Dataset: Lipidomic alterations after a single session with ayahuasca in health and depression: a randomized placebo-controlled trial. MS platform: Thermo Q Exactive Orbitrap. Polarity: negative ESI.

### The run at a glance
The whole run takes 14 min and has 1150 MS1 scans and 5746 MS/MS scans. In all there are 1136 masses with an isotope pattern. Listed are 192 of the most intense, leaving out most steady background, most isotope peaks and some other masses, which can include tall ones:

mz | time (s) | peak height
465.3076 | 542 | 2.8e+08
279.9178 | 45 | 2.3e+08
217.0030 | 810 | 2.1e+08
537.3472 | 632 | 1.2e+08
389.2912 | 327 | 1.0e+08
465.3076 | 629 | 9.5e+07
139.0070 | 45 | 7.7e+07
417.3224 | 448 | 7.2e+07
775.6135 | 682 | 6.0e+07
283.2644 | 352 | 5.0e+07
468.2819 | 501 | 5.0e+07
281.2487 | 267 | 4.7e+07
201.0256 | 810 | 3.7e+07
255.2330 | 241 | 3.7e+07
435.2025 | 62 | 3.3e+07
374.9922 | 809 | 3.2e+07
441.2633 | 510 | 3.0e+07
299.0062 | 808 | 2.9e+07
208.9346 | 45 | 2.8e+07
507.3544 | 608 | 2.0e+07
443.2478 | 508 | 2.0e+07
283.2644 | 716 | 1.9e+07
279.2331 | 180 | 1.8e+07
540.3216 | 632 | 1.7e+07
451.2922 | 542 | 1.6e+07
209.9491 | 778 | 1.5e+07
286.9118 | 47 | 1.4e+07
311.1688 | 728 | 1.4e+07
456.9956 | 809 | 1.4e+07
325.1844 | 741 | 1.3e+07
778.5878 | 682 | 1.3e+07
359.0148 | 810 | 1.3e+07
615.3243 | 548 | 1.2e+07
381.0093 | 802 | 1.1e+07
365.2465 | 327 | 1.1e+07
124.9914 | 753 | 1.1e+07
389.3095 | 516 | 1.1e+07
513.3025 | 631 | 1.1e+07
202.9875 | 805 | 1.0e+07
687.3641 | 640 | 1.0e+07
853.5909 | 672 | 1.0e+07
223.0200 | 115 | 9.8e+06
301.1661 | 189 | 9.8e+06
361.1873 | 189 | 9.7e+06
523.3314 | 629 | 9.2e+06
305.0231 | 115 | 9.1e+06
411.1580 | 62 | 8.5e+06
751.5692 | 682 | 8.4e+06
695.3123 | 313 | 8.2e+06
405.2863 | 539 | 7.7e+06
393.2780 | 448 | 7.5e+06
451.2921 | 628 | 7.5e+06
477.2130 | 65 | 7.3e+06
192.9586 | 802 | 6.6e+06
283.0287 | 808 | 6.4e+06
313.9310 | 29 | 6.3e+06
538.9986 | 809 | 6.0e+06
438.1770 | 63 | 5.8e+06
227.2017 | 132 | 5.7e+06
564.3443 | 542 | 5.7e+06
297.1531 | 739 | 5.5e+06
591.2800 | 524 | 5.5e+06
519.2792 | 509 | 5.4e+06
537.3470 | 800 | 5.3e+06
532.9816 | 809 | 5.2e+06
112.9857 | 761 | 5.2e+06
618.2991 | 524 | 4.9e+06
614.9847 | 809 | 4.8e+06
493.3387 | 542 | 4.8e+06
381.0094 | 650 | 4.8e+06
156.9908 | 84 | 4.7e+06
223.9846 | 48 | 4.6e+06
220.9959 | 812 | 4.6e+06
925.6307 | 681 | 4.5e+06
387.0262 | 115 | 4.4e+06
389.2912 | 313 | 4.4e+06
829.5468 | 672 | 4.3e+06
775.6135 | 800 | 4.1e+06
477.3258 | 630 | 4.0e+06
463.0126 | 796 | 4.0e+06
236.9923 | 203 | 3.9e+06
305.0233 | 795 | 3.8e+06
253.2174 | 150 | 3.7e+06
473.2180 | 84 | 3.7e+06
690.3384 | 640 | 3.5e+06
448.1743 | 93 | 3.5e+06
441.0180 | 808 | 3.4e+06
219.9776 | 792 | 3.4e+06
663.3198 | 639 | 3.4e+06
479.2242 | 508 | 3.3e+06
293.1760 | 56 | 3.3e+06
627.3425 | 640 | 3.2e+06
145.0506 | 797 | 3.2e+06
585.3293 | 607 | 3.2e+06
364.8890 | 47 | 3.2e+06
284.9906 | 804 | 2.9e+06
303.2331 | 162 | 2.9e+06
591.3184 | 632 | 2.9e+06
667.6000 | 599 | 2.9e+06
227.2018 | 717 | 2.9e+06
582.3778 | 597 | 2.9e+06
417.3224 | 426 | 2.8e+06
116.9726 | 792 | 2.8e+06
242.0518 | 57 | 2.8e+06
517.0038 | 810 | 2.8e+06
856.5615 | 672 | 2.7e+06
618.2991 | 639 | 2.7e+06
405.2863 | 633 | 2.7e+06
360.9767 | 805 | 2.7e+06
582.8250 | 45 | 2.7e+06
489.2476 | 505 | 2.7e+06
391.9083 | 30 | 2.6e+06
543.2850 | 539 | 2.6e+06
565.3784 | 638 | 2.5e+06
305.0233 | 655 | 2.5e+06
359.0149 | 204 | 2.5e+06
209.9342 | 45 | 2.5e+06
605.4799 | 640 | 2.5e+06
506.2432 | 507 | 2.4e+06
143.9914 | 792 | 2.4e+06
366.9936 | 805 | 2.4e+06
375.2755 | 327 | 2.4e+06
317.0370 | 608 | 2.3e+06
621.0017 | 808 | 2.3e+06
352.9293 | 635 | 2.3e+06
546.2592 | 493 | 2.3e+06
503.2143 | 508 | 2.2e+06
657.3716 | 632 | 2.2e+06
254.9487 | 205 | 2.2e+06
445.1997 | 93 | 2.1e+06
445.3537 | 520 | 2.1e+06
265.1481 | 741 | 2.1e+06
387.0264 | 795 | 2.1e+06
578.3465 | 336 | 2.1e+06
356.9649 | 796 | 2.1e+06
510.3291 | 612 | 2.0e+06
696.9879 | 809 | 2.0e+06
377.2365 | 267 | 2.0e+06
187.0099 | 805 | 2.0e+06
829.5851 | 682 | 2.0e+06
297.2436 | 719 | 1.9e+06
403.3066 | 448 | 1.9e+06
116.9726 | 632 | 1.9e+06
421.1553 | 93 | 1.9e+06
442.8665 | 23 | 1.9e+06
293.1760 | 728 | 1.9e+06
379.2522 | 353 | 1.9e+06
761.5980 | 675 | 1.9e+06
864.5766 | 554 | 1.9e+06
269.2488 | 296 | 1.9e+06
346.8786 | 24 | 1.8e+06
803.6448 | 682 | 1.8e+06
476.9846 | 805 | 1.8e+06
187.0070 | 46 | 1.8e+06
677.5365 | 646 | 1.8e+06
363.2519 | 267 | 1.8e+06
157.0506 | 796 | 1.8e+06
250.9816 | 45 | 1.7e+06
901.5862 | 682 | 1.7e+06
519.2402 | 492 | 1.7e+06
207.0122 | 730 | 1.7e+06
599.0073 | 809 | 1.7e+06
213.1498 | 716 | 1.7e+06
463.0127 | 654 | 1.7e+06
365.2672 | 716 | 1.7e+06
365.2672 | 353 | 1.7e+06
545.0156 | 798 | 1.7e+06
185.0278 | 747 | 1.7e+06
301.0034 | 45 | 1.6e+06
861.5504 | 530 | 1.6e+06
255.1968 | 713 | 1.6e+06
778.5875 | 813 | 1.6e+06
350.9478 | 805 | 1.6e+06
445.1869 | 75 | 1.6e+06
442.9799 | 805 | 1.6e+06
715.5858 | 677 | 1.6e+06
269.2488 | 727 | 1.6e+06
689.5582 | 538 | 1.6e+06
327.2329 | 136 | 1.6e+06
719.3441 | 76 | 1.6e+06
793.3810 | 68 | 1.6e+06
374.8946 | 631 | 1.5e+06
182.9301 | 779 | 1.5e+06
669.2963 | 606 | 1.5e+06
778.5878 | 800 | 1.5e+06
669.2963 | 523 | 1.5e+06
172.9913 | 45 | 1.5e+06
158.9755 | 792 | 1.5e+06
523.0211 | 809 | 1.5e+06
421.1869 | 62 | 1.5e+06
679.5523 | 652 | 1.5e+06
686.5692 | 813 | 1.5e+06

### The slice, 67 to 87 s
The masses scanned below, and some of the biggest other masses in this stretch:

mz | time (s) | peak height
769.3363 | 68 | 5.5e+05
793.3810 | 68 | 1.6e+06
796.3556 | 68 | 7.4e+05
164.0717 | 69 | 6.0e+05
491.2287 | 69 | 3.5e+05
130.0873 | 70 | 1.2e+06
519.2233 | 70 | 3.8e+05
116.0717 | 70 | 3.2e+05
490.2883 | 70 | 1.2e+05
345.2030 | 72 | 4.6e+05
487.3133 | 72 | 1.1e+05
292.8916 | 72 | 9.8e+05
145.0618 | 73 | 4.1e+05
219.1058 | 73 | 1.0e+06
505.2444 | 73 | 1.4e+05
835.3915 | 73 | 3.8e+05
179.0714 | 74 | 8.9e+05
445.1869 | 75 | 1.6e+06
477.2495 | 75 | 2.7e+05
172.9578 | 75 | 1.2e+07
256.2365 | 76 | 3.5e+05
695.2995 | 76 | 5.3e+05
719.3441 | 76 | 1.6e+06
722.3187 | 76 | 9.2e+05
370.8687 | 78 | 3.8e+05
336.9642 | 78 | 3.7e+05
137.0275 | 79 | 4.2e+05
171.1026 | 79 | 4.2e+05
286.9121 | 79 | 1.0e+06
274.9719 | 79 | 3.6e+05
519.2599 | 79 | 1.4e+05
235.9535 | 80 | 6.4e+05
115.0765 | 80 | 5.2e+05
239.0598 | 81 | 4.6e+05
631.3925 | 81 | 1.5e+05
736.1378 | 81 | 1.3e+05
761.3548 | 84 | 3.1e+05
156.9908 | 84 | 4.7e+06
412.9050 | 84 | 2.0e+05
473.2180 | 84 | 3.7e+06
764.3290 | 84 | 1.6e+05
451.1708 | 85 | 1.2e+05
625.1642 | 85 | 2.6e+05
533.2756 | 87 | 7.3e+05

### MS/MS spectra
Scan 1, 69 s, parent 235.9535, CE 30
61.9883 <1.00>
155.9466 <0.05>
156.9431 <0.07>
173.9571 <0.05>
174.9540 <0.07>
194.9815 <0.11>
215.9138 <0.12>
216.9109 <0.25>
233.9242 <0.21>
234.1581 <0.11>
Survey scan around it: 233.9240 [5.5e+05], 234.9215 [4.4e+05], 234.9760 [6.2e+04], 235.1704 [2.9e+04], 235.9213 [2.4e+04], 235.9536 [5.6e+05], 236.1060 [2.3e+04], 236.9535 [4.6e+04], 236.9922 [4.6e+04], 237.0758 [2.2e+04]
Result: Likely inorganic or metal-containing ion. Confidence 0.80.

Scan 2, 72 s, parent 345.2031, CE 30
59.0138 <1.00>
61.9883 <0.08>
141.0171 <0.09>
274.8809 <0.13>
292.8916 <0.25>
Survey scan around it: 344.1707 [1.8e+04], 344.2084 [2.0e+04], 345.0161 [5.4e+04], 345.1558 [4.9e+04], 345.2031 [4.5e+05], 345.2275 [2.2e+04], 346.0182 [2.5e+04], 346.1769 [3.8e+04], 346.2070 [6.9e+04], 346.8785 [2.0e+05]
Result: Low-mass fragments fit 59.0138 C2H3O2-. Formula candidates: C16H29N2O6- 0.58. Top candidate: [M-H]- of C16H30N2O6.

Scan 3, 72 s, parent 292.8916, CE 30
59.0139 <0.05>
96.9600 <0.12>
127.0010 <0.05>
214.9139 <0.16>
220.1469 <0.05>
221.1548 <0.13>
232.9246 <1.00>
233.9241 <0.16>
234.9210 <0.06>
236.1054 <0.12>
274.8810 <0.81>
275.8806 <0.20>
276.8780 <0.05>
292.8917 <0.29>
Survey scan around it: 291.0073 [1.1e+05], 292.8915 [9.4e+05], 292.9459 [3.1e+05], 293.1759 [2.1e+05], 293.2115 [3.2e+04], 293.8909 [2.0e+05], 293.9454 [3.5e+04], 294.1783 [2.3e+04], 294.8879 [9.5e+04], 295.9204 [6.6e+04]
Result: Likely inorganic or metal-containing ion. Confidence 0.80.

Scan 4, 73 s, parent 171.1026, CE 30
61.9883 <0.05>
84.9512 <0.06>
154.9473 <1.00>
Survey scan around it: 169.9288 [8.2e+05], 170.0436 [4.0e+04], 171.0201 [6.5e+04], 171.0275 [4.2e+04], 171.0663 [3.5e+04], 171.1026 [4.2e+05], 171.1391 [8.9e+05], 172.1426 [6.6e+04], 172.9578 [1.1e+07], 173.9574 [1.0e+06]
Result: Best ion formula, uncertain: C9H15O3-. Much of the strong signal is not assigned to this ion. The spectrum may be mixed.

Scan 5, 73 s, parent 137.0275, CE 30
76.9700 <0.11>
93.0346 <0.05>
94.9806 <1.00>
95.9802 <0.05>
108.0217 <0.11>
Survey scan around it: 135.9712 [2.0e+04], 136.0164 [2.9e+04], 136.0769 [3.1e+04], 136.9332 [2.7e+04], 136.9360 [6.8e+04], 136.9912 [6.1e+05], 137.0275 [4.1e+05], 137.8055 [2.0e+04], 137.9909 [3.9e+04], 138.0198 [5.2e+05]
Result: Precursor loses C3H6 to 94.9806. Formula candidates: C4H9O3S- 0.74. Top candidate: [M-H]- of C4H10O3S. Under C4H9O3S-: fragment formulas: 94.9806 CH3O3S-, 76.9700 CHO2S-. The spectrum may be mixed.

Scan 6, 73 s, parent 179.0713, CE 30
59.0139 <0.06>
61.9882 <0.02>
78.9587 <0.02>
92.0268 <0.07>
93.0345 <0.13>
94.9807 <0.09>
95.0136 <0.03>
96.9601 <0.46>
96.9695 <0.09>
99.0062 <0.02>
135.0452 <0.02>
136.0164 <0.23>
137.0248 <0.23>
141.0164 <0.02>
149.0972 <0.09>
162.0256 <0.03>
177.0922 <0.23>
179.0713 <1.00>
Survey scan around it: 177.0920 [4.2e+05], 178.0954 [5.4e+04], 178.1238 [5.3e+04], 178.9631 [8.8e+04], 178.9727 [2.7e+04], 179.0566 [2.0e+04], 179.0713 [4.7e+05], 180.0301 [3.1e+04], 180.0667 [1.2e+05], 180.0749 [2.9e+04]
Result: The ion is C10H11O3-.

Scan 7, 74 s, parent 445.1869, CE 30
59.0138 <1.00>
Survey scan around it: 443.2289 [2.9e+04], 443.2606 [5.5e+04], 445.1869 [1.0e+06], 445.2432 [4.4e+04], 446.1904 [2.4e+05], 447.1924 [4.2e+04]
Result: Best ion formula, uncertain: C24H29O8-. Confidence 0.56.
Fragment ions:
m/z 59.0138 C2H3O2-

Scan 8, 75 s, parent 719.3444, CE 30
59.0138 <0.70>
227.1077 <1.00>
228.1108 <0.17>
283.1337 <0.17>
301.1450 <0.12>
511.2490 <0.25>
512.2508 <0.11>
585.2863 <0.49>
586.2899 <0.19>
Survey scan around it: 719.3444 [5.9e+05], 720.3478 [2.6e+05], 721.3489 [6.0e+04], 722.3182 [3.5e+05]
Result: [M+CH3COO]- of C39H48O9; best candidate, uncertain: CC(C)(c1ccc(OCC(O)CO)cc1)c1ccc(OCC(O)COc2ccc(C(C)(C)c3ccc(OCC(O)CO)cc3)cc2)cc1. Confidence 0.56.
Possible structures for C39H48O9 [M+CH3COO]- (probability):
CC(C)(c1ccc(OCC(O)CO)cc1)c1ccc(OCC(O)COc2ccc(C(C)(C)c3ccc(OCC(O)CO)cc3)cc2)cc1: 0.56
something else: 0.44
Fragment ions:
m/z 59.0138 C2H3O2-
m/z 227.1077 C15H15O2-
m/z 283.1337 C18H19O3-
m/z 301.1450 C18H21O4-
m/z 511.2490 C33H35O5-
m/z 585.2863 C36H41O7- (C5H10O4 lost)

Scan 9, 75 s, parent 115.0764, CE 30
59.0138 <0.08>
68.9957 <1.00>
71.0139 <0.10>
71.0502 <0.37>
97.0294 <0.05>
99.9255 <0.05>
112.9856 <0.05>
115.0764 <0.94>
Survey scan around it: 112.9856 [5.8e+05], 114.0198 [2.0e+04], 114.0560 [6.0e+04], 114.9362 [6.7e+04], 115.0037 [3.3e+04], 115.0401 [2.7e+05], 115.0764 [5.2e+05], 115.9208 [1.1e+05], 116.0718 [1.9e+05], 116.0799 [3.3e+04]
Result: Likely formula C6H12O2 ([M-H]-, ion C6H11O2-).

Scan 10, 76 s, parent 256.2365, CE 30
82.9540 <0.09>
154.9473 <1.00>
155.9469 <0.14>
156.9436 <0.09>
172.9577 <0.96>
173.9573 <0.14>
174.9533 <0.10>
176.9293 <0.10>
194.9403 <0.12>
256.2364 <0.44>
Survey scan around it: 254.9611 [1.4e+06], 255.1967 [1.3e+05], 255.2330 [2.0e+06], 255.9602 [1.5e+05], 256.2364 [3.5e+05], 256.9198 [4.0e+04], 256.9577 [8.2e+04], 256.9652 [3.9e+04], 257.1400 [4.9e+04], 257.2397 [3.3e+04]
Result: The ion is C16H31O2-. What was isolated is the M+1 isotope of that ion.

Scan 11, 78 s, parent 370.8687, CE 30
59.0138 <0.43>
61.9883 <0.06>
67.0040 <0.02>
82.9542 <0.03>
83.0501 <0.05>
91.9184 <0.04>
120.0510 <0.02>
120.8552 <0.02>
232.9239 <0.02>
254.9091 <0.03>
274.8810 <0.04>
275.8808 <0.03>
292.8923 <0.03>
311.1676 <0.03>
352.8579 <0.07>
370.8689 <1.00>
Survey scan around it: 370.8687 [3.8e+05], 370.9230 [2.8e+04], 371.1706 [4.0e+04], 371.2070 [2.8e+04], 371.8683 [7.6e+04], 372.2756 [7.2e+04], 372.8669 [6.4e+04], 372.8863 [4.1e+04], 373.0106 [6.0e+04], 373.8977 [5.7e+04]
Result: Likely salt cluster ion: C2H4N2O10Cl2Na2K-. Confidence 0.87.

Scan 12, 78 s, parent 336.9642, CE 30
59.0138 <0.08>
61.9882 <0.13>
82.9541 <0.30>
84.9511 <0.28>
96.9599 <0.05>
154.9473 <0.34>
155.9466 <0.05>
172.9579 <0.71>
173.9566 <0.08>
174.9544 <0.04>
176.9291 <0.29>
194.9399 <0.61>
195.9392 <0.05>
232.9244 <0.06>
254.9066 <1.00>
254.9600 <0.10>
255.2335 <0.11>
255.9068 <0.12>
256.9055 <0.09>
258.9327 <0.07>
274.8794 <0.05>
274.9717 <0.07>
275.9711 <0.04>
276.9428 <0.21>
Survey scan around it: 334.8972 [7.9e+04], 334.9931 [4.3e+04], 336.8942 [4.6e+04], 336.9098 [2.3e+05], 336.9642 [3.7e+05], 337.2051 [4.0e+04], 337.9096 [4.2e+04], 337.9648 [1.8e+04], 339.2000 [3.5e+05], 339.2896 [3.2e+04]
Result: Likely inorganic or metal-containing ion. Confidence 0.80.

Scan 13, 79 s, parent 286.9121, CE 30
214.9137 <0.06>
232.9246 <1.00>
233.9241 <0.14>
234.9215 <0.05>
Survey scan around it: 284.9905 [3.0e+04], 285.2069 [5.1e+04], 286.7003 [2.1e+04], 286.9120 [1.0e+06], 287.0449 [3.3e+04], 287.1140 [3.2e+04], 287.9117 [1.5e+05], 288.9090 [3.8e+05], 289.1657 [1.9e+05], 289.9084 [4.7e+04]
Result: Likely inorganic or metal-containing ion. Confidence 0.80.

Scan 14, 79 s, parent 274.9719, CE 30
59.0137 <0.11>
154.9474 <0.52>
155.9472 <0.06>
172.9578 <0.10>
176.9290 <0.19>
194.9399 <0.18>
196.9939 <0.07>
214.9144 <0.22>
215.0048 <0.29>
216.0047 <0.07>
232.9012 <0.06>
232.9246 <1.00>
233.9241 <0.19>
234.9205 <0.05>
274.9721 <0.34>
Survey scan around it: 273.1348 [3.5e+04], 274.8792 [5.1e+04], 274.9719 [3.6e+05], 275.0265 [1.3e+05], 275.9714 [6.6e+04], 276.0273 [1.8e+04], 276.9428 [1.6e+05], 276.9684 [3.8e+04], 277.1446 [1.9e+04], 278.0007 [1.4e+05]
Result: Likely inorganic or metal-containing ion. Confidence 0.80.

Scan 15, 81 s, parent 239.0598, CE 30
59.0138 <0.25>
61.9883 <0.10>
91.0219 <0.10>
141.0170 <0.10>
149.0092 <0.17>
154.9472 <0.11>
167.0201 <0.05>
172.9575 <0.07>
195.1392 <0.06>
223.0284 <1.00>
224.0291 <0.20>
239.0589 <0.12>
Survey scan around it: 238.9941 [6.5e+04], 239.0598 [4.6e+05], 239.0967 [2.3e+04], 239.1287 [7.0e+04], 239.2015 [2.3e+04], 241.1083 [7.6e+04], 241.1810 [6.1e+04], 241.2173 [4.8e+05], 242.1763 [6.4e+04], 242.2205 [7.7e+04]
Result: Low-mass fragments fit 59.0138 C2H3O2-. Formula candidates: C8H15O6S- 0.33.

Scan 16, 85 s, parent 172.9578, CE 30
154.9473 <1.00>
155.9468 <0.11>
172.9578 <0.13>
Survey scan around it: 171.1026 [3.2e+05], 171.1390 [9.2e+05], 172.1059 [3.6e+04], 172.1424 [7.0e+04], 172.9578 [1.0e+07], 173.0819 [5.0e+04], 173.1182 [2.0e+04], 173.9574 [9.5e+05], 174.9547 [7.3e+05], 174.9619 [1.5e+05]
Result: Precursor loses H2O to 154.9473. Formula candidates: C5H2ClN2OS- 0.41.

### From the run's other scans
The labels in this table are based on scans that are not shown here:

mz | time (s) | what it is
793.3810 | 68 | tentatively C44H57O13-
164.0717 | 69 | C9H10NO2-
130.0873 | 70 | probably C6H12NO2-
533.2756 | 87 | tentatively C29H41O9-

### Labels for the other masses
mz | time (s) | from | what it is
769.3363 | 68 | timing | probably [M+Cl]- of the molecule that gives 793.3810 (tentatively C42H54O11)
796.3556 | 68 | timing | probably [M+NO3]- of the molecule that gives 793.3810 (tentatively C42H54O11)
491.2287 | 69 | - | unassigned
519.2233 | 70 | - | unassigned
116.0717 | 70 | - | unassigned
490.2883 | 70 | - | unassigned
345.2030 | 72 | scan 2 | unassigned
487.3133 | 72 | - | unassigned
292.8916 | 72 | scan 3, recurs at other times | probably an inorganic or metal-containing ion (perhaps background, or a peak's tail)
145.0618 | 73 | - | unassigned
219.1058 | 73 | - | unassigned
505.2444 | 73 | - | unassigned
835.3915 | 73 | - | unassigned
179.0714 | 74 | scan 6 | probably C10H11O3-
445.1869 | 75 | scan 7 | tentatively C24H29O8-
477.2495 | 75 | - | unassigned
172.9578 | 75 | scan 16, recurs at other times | unassigned (perhaps background, or a peak's tail)
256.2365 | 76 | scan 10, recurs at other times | perhaps an isotope peak of C16H31O2- (perhaps background, or a peak's tail)
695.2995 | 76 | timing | probably [M+Cl]- of the molecule that gives 719.3441 (C39H48O9), usually a lab contaminant
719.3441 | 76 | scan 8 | tentatively CC(C)(c1ccc(OCC(O)CO)cc1)c1ccc(OCC(O)COc2ccc(C(C)(C)c3ccc(OCC(O)CO)cc3)cc2)cc1, C39H48O9 [M+CH3COO]-, usually a lab contaminant
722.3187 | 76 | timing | probably [M+NO3]- of the molecule that gives 719.3441 (C39H48O9), usually a lab contaminant
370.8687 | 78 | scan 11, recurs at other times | probably a salt cluster ion (perhaps background, or a peak's tail)
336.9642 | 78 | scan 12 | probably an inorganic or metal-containing ion
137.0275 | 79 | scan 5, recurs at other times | unassigned (perhaps background, or a peak's tail)
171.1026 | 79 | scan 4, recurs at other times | tentatively C9H15O3- (the spectrum may be mixed) (perhaps background, or a peak's tail)
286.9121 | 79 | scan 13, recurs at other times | probably an inorganic or metal-containing ion (perhaps background, or a peak's tail)
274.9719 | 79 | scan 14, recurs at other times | probably an inorganic or metal-containing ion (perhaps background, or a peak's tail)
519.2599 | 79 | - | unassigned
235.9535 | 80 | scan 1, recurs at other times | probably an inorganic or metal-containing ion (perhaps background, or a peak's tail)
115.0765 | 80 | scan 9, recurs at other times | probably C6H12O2 [M-H]- (perhaps background, or a peak's tail)
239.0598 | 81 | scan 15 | unassigned
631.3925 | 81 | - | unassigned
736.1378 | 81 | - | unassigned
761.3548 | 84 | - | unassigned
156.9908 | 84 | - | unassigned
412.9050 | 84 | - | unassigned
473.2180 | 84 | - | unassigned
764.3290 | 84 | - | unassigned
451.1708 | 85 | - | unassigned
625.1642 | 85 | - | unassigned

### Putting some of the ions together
- At 68 s, 3 masses probably come from one molecule, C42H54O11: 793.3810 [M+CH3COO]-, 769.3363 [M+Cl]- and 796.3556 [M+NO3]-.
- At 76 s, 3 masses probably come from one molecule, tentatively CC(C)(c1ccc(OCC(O)CO)cc1)c1ccc(OCC(O)COc2ccc(C(C)(C)c3ccc(OCC(O)CO)cc3)cc2)cc1 (C39H48O9), usually a lab contaminant: 719.3441 [M+CH3COO]-, 695.2995 [M+Cl]- and 722.3187 [M+NO3]-.